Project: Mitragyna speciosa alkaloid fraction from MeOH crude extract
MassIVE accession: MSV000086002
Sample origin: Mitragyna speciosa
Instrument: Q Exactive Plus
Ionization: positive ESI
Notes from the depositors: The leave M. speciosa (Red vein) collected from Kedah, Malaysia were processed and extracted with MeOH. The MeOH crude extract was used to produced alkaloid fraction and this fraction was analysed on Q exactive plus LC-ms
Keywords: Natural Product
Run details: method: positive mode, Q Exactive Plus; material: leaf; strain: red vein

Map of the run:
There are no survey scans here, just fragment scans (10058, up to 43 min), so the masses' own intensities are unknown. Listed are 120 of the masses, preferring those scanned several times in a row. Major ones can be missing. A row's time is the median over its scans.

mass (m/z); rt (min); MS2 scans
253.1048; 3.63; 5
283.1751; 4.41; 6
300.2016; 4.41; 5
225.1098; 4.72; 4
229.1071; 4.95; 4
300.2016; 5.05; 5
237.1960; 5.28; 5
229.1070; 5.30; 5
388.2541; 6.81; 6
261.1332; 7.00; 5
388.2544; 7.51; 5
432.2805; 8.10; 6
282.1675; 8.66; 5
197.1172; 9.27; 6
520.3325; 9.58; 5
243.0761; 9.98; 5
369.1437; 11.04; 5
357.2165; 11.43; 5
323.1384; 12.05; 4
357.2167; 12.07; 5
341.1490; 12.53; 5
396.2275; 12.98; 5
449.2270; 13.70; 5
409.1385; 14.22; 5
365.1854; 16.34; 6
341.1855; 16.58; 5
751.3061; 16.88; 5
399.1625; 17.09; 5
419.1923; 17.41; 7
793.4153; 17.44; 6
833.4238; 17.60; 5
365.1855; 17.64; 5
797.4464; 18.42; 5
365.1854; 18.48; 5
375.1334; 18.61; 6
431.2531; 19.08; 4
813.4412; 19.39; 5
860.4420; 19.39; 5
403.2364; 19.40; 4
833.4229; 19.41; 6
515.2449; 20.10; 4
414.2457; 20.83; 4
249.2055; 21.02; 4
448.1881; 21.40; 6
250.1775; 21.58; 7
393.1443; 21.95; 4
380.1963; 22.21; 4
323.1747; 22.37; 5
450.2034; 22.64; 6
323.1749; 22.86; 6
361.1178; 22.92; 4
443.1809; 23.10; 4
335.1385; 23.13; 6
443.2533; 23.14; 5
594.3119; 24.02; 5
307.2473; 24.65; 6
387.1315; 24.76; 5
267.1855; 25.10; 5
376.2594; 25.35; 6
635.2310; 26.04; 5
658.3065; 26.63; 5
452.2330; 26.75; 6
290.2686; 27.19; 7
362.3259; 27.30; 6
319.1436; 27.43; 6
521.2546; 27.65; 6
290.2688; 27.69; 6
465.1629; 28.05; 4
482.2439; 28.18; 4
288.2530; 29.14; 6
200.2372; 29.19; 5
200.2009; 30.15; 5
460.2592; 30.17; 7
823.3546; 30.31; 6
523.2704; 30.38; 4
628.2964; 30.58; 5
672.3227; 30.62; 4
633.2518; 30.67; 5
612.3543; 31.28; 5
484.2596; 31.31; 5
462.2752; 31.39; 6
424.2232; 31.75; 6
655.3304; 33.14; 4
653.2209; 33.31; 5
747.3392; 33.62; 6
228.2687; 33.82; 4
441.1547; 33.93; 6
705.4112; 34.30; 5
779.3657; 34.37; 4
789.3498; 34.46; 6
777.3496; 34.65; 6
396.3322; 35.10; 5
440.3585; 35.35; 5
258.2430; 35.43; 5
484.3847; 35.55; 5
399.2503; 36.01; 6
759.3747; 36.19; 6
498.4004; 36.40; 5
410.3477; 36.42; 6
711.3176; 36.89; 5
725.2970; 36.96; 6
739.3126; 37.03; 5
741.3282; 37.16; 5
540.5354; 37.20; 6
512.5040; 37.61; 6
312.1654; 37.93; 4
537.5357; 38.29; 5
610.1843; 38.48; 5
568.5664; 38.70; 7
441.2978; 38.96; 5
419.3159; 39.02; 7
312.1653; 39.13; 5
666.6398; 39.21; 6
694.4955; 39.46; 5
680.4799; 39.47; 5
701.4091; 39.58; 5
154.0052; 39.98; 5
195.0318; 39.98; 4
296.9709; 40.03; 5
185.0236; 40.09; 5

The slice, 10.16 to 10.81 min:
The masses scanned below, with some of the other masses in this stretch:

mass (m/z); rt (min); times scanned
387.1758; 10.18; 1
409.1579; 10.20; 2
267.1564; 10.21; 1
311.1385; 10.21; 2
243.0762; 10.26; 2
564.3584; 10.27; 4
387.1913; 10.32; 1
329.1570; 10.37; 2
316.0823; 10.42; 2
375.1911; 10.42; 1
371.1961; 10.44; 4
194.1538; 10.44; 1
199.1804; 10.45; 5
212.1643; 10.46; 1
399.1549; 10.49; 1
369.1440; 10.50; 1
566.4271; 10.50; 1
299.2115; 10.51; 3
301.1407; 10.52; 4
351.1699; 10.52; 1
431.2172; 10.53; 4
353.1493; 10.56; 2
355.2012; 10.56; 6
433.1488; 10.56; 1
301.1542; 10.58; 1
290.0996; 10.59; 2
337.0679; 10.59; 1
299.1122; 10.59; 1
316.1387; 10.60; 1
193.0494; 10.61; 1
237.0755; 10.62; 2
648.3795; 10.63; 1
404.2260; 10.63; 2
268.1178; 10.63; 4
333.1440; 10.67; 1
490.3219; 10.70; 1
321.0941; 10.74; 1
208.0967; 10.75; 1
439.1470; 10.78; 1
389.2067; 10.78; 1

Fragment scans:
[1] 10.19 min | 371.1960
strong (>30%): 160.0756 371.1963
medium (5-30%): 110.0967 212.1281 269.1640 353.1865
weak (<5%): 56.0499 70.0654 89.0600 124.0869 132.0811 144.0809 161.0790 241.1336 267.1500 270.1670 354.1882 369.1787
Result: Ion C21H27N2O4+, likely [M+H]+ of C21H26N2O4; structure open.
Assigned peaks: 56.0499: C3H6N+; 70.0654: C4H8N+; 110.0967: C7H12N+; 132.0811: C9H10N+; 144.0809: C10H10N+; 160.0756: C10H10NO+; 212.1281: C11H18NO3+; 241.1336: C15H17N2O+; 267.1500: C17H19N2O+; 269.1640: C17H21N2O+; 353.1865: C21H25N2O3+ (loss of H2O); 371.1963: C21H27N2O4+ (precursor)

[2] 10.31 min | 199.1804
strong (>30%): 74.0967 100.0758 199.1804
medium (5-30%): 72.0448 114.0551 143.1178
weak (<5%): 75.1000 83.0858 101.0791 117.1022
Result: Ion C11H23N2O+, likely [M+H]+ of C11H22N2O; structure open. Likely class: Organic carbonic acids and derivatives.
Chance of each structure for C11H22N2O [M+H]+: 0.20 3-cyclohexyl-1,1-diethylurea, CCN(CC)C(=O)NC1CCCCC1; 0.80 not listed
Assigned peaks: 72.0448: C3H6NO+; 74.0967: C4H12N+; 83.0858: C6H11+; 100.0758: C5H10NO+ (loss of C6H13N); 143.1178: C7H15N2O+ (loss of C4H8); 199.1804: C11H23N2O+ (precursor)

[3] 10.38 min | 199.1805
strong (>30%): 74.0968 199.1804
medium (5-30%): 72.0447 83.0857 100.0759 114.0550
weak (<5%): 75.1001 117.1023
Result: Ion C11H23N2O+, likely [M+H]+ of C11H22N2O; structure open.
Chance of each structure for C11H22N2O [M+H]+: 0.20 3-cyclohexyl-1,1-diethylurea, CCN(CC)C(=O)NC1CCCCC1; 0.80 not listed
Assigned peaks: 72.0447: C3H6NO+; 74.0968: C4H12N+; 83.0857: C6H11+; 100.0759: C5H10NO+ (loss of C6H13N); 199.1804: C11H23N2O+ (precursor)

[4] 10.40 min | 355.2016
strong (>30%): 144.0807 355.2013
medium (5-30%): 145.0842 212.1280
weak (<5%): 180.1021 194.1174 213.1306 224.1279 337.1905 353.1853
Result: Composition C21H27N2O3+; not identified further.
Assigned peaks: 144.0807: C10H10N+; 194.1174: C11H16NO2+; 212.1280: C11H18NO3+; 224.1279: C12H18NO3+; 355.2013: C21H27N2O3+ (precursor)

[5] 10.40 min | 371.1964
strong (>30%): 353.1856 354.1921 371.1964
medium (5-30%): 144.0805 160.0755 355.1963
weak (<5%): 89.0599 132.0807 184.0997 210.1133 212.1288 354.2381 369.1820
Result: Ion C21H27N2O4+, likely [M+H]+ of C21H26N2O4; structure open. Likely class: Yohimbine alkaloids.
Chance of each structure for C21H26N2O4 [M+H]+: 0.14 COC(=O)C1C(O)CCC2CN3CCC4(O)C(=Nc5ccccc54)C3CC21; 0.09 COC(=O)C1C(O)CCC2CN3CCc4c(n(O)c5ccccc45)C3CC21; 0.04 Yohimbine beta-N-oxide, COC(=O)C1C(O)CCC2C[N+]3([O-])CCc4c([nH]c5ccccc45)C3CC21; 0.73 not listed
Assigned peaks: 144.0805: C10H10N+; 160.0755: C10H10NO+; 210.1133: C11H16NO3+; 353.1856: C21H25N2O3+ (loss of H2O); 354.1921: C21H26N2O3+•; 371.1964: C21H27N2O4+ (precursor)

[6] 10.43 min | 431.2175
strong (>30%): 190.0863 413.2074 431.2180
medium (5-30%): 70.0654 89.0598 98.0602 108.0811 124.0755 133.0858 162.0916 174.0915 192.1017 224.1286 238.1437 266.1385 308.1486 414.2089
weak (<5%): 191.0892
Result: Ion C23H31N2O6+, likely [M+H]+ of C23H30N2O6; structure open.
Assigned peaks: 70.0654: C4H8N+; 98.0602: C5H8NO+; 108.0811: C7H10N+; 124.0755: C7H10NO+; 162.0916: C10H12NO+; 174.0915: C11H12NO+; 190.0863: C11H12NO2+; 192.1017: C11H14NO2+; 224.1286: C12H18NO3+; 238.1437: C13H20NO3+; 266.1385: C14H20NO4+; 308.1486: C16H22NO5+; 413.2074: C23H29N2O5+ (loss of H2O); 431.2180: C23H31N2O6+ (precursor)

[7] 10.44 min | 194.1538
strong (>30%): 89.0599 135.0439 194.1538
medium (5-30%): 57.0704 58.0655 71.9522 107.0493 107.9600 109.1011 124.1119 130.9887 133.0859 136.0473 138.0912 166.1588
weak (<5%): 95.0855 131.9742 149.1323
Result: Composition C12H20NO+; not identified further.

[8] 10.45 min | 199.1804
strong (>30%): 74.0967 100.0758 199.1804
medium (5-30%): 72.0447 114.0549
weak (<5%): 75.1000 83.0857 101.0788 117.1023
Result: Ion C11H23N2O+, likely [M+H]+ of C11H22N2O; structure open.
Chance of each structure for C11H22N2O [M+H]+: 0.20 3-cyclohexyl-1,1-diethylurea, CCN(CC)C(=O)NC1CCCCC1; 0.80 not listed
Assigned peaks: 72.0447: C3H6NO+; 74.0967: C4H12N+; 83.0857: C6H11+; 100.0758: C5H10NO+ (loss of C6H13N); 199.1804: C11H23N2O+ (precursor)

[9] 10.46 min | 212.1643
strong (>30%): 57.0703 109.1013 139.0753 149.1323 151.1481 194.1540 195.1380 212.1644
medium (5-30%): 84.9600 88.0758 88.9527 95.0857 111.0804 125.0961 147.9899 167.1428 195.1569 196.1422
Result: Composition C12H22NO2+; not identified further.
Assigned peaks: 57.0703: C4H9+; 88.0758: C4H10NO+; 95.0857: C7H11+; 109.1013: C8H13+; 111.0804: C7H11O+; 125.0961: C8H13O+ (loss of C4H9NO); 139.0753: C8H11O2+ (loss of C4H11N); 149.1323: C11H17+ (loss of CH5NO2); 151.1481: C11H19+ (loss of CH3NO2); 167.1428: C11H19O+ (loss of CH3NO); 194.1540: C12H20NO+ (loss of H2O); 195.1380: C12H19O2+ (loss of NH3); 212.1644: C12H22NO2+ (precursor)

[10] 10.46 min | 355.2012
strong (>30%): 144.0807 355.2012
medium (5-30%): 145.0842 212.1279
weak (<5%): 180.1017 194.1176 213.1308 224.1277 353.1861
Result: Composition C21H27N2O3+; not identified further.
Assigned peaks: 144.0807: C10H10N+; 194.1176: C11H16NO2+; 212.1279: C11H18NO3+; 355.2012: C21H27N2O3+ (precursor)

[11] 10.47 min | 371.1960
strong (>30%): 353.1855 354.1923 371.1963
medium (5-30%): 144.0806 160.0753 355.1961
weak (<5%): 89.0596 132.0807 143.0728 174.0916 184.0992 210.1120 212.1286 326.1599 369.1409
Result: Ion C21H27N2O4+, likely [M+H]+ of C21H26N2O4; structure open. Likely class: Yohimbine alkaloids.
Chance of each structure for C21H26N2O4 [M+H]+: 0.14 COC(=O)C1C(O)CCC2CN3CCC4(O)C(=Nc5ccccc54)C3CC21; 0.09 COC(=O)C1C(O)CCC2CN3CCc4c(n(O)c5ccccc45)C3CC21; 0.04 Yohimbine beta-N-oxide, COC(=O)C1C(O)CCC2C[N+]3([O-])CCc4c([nH]c5ccccc45)C3CC21; 0.73 not listed
Assigned peaks: 144.0806: C10H10N+; 160.0753: C10H10NO+; 210.1120: C11H16NO3+; 353.1855: C21H25N2O3+ (loss of H2O); 354.1923: C21H26N2O3+•; 371.1963: C21H27N2O4+ (precursor)

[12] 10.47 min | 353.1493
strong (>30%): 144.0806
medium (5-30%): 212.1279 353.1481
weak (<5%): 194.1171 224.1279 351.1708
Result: Ion C20H21N2O4+, likely [M+H]+ of C20H20N2O4; structure open.
Assigned peaks: 144.0806: C10H10N+; 194.1171: C11H16NO2+; 353.1481: C20H21N2O4+ (precursor)

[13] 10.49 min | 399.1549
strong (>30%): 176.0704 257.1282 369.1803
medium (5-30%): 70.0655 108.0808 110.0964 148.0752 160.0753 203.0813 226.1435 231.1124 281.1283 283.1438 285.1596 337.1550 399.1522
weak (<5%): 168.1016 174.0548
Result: Ion C21H23N2O6+, likely [M+H]+ of C21H22N2O6; structure open.
Assigned peaks: 70.0655: C4H8N+; 108.0808: C7H10N+; 110.0964: C7H12N+; 148.0752: C9H10NO+; 160.0753: C10H10NO+; 168.1016: C9H14NO2+; 174.0548: C10H8NO2+; 176.0704: C10H10NO2+; 203.0813: C11H11N2O2+; 231.1124: C13H15N2O2+; 257.1282: C15H17N2O2+; 281.1283: C17H17N2O2+; 283.1438: C17H19N2O2+; 285.1596: C17H21N2O2+; 337.1550: C20H21N2O3+ (loss of CH2O3); 399.1522: C21H23N2O6+ (precursor)

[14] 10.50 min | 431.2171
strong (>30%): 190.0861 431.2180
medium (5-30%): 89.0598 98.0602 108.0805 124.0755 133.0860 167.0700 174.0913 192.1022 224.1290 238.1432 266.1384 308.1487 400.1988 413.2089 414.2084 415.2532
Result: Ion C23H31N2O6+, likely [M+H]+ of C23H30N2O6; structure open.
Assigned peaks: 98.0602: C5H8NO+; 108.0805: C7H10N+; 124.0755: C7H10NO+; 167.0700: C9H11O3+; 174.0913: C11H12NO+; 190.0861: C11H12NO2+; 192.1022: C11H14NO2+; 224.1290: C12H18NO3+; 238.1432: C13H20NO3+; 266.1384: C14H20NO4+; 308.1487: C16H22NO5+; 400.1988: C22H28N2O5+•; 413.2089: C23H29N2O5+ (loss of H2O); 431.2180: C23H31N2O6+ (precursor)

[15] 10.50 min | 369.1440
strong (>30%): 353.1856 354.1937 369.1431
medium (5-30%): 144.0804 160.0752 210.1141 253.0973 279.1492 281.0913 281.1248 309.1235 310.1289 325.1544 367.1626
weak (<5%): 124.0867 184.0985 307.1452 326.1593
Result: Neutral losses: CO2 to 325.1544, C2H4O2 to 309.1235. Low-mass fragments fit 144.0804 C10H10N+, 124.0867 C6H10N3+.

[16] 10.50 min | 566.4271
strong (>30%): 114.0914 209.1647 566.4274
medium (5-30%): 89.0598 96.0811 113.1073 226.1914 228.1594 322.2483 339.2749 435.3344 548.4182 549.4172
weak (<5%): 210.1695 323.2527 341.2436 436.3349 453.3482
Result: [M+H]+ of C30H55N5O5; best candidate, uncertain: O=C1CCCCCNC(=O)CCCCCNC(=O)CCCCCNC(=O)CCCCCNC(=O)CCCCCN1.
Chance of each structure for C30H55N5O5 [M+H]+: 0.56 O=C1CCCCCNC(=O)CCCCCNC(=O)CCCCCNC(=O)CCCCCNC(=O)CCCCCN1; 0.44 not listed
Assigned peaks: 96.0811: C6H10N+; 113.1073: C6H13N2+; 114.0914: C6H12NO+; 209.1647: C12H21N2O+; 226.1914: C12H24N3O+; 228.1594: C12H22NO3+; 322.2483: C18H32N3O2+; 339.2749: C18H35N4O2+; 341.2436: C18H33N2O4+; 435.3344: C24H43N4O3+; 453.3482: C29H45N2O2+; 548.4182: C30H54N5O4+ (loss of H2O); 566.4274: C30H56N5O5+ (precursor)

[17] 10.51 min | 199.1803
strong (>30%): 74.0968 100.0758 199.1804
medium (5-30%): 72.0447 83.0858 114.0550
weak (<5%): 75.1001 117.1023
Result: Ion C11H23N2O+, likely [M+H]+ of C11H22N2O; structure open.
Chance of each structure for C11H22N2O [M+H]+: 0.20 3-cyclohexyl-1,1-diethylurea, CCN(CC)C(=O)NC1CCCCC1; 0.80 not listed
Assigned peaks: 72.0447: C3H6NO+; 74.0968: C4H12N+; 83.0858: C6H11+; 100.0758: C5H10NO+ (loss of C6H13N); 199.1804: C11H23N2O+ (precursor)

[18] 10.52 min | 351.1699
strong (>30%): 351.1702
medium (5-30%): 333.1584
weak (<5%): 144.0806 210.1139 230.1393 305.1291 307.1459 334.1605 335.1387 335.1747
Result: [M+H]+ of C21H22N2O3, probably Pseudostrychnine, O=C1CC2OCC=C3CN4CCC56c7ccccc7N1C5C2C3CC46O. Likely class: Strychnos alkaloids.
Chance of each structure for C21H22N2O3 [M+H]+: 0.73 Pseudostrychnine, O=C1CC2OCC=C3CN4CCC56c7ccccc7N1C5C2C3CC46O; 0.07 Strychnine N-oxide, O=C1CC2OCC=C3C[N+]4([O-])CCC56c7ccccc7N1C5C2C3CC64; 0.04 vallesiachotamine, CC=C(C=O)C1CC2c3[nH]c4ccccc4c3CCN2C=C1C(=O)OC; 0.16 not listed
Assigned peaks: 144.0806: C10H10N+; 305.1291: C19H17N2O2+ (loss of C2H6O); 307.1459: C19H19N2O2+ (loss of C2H4O); 333.1584: C21H21N2O2+ (loss of H2O); 335.1387: C20H19N2O3+ (loss of CH4); 351.1702: C21H23N2O3+ (precursor)

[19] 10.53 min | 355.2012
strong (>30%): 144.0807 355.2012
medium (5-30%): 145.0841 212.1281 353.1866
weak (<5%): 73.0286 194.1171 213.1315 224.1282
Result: Composition C21H27N2O3+; not identified further.
Assigned peaks: 144.0807: C10H10N+; 194.1171: C11H16NO2+; 212.1281: C11H18NO3+; 224.1282: C12H18NO3+; 355.2012: C21H27N2O3+ (precursor)

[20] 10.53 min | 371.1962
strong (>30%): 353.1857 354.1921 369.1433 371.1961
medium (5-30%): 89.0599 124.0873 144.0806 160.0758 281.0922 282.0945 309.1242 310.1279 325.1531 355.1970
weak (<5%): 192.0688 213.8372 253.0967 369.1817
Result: Composition C21H27N2O4+; not identified further.
Assigned peaks: 144.0806: C10H10N+; 160.0758: C10H10NO+; 253.0967: C15H13N2O2+; 309.1242: C18H17N2O3+; 325.1531: C19H21N2O3+ (loss of C2H6O); 353.1857: C21H25N2O3+ (loss of H2O); 354.1921: C21H26N2O3+•; 371.1961: C21H27N2O4+ (precursor)

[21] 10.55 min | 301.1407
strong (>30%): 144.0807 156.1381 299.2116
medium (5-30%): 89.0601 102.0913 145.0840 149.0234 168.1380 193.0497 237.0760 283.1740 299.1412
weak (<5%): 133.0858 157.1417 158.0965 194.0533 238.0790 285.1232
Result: Low-mass fragments fit 144.0807 C10H10N+, 89.0601 C4H9O2+.

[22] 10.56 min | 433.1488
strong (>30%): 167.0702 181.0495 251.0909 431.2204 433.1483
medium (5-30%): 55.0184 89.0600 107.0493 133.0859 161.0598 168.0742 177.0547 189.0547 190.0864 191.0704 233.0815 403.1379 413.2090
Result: Ion formula probably C22H25O9+.
Assigned peaks: 55.0184: C3H3O+; 89.0600: C4H9O2+; 107.0493: C7H7O+; 133.0859: C6H13O3+; 161.0598: C10H9O2+; 167.0702: C9H11O3+; 177.0547: C10H9O3+; 181.0495: C9H9O4+; 189.0547: C11H9O3+; 191.0704: C11H11O3+; 233.0815: C13H13O4+; 251.0909: C13H15O5+; 403.1379: C21H23O8+ (loss of CH2O); 433.1483: C22H25O9+ (precursor)

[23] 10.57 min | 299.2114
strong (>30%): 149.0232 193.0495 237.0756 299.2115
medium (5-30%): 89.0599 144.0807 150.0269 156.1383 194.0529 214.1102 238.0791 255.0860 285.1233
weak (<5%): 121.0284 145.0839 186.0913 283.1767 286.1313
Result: Low-mass fragments fit 144.0807 C10H10N+, 89.0599 C4H9O2+.

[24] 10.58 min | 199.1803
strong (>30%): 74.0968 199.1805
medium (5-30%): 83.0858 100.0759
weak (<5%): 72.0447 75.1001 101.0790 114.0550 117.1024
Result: Ion C11H23N2O+, likely [M+H]+ of C11H22N2O; structure open.
Chance of each structure for C11H22N2O [M+H]+: 0.20 3-cyclohexyl-1,1-diethylurea, CCN(CC)C(=O)NC1CCCCC1; 0.80 not listed
Assigned peaks: 72.0447: C3H6NO+; 74.0968: C4H12N+; 83.0858: C6H11+; 100.0759: C5H10NO+ (loss of C6H13N); 199.1805: C11H23N2O+ (precursor)

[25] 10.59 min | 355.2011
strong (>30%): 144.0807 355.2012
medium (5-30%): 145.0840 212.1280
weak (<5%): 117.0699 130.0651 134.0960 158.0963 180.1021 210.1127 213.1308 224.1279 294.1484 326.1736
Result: Composition C21H27N2O3+; not identified further.
Assigned peaks: 144.0807: C10H10N+; 158.0963: C11H12N+; 212.1280: C11H18NO3+; 224.1279: C12H18NO3+; 355.2012: C21H27N2O3+ (precursor)

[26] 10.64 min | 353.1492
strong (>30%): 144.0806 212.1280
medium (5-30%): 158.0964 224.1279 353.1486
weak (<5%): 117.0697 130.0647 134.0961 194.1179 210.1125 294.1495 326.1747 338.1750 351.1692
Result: Ion C20H21N2O4+, likely [M+H]+ of C20H20N2O4; structure open.
Assigned peaks: 144.0806: C10H10N+; 158.0964: C11H12N+; 353.1486: C20H21N2O4+ (precursor)

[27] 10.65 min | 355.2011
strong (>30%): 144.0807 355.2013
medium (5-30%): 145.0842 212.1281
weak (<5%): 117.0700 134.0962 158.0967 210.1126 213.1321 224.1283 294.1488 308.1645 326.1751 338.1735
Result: Composition C21H27N2O3+; not identified further.
Assigned peaks: 144.0807: C10H10N+; 158.0967: C11H12N+; 212.1281: C11H18NO3+; 224.1283: C12H18NO3+; 326.1751: C20H24NO3+ (loss of CH3N); 355.2013: C21H27N2O3+ (precursor)

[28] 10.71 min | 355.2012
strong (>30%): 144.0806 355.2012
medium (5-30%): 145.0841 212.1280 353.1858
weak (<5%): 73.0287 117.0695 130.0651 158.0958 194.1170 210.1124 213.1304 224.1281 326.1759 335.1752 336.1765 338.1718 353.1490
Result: Composition C21H27N2O3+; not identified further.
Assigned peaks: 130.0651: C9H8N+; 144.0806: C10H10N+; 158.0958: C11H12N+; 212.1280: C11H18NO3+; 224.1281: C12H18NO3+; 355.2012: C21H27N2O3+ (precursor)

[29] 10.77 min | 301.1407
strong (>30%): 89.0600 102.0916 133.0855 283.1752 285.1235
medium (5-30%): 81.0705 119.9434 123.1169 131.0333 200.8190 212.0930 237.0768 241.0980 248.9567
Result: Low-mass fragments fit 123.1169 C9H15+, 102.0916 C5H12NO+, 89.0600 C4H9O2+, 81.0705 C6H9+.

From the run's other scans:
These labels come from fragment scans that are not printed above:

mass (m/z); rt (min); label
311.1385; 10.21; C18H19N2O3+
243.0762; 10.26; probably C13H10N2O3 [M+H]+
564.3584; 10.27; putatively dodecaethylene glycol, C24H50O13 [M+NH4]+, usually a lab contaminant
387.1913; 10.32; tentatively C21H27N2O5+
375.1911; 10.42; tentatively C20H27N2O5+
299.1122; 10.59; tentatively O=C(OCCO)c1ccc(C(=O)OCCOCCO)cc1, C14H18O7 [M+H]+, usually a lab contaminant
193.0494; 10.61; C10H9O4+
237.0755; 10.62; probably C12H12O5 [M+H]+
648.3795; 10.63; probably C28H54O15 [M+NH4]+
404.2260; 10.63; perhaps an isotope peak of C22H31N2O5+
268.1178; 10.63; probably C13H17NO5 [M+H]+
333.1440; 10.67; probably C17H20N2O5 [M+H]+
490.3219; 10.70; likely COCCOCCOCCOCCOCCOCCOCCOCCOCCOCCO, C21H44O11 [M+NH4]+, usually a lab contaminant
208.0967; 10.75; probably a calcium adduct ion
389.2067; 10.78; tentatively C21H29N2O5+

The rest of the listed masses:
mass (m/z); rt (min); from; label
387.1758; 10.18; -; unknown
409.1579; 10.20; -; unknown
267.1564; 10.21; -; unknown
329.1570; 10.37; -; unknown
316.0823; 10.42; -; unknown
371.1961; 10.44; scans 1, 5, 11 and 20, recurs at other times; probably C21H26N2O4 [M+H]+ (perhaps background, or a peak's tail)
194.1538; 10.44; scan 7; probably C12H20NO+
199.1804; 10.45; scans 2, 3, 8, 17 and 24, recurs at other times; probably C11H22N2O [M+H]+ (perhaps background, or a peak's tail)
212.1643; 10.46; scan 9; C12H22NO2+
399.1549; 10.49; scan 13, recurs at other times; probably C21H22N2O6 [M+H]+ (perhaps background, or a peak's tail)
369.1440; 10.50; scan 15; unknown
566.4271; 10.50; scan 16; tentatively O=C1CCCCCNC(=O)CCCCCNC(=O)CCCCCNC(=O)CCCCCNC(=O)CCCCCN1, C30H55N5O5 [M+H]+, usually a lab contaminant
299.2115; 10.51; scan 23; unknown
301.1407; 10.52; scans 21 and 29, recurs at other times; unknown (perhaps background, or a peak's tail)
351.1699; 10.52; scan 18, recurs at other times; likely Pseudostrychnine, C21H22N2O3 [M+H]+ (perhaps background, or a peak's tail)
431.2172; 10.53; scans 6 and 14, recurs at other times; probably C23H30N2O6 [M+H]+ (perhaps background, or a peak's tail)
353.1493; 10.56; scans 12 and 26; probably C20H20N2O4 [M+H]+
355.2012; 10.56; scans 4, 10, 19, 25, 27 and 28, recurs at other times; C21H27N2O3+ (perhaps background, or a peak's tail)
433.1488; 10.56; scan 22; tentatively C22H25O9+
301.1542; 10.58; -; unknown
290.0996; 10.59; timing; probably [M+Na]+ of the molecule that gives 268.1178 (C13H17NO5)
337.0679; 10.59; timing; probably [M+K]+ of the molecule that gives 299.1122 (tentatively O=C(OCCO)c1ccc(C(=O)OCCOCCO)cc1), usually a lab contaminant
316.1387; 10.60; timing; probably [M+NH4]+ of the molecule that gives 299.1122 (tentatively O=C(OCCO)c1ccc(C(=O)OCCOCCO)cc1), usually a lab contaminant
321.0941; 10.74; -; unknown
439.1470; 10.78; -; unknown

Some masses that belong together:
- At 10.59 min, 3 masses probably come from one molecule, tentatively O=C(OCCO)c1ccc(C(=O)OCCOCCO)cc1 (C14H18O7), usually a lab contaminant: 299.1122 [M+H]+, 316.1387 [M+NH4]+ and 337.0679 [M+K]+.
- At 10.63 min, 2 masses probably come from one molecule, C13H17NO5: 268.1178 [M+H]+ and 290.0996 [M+Na]+.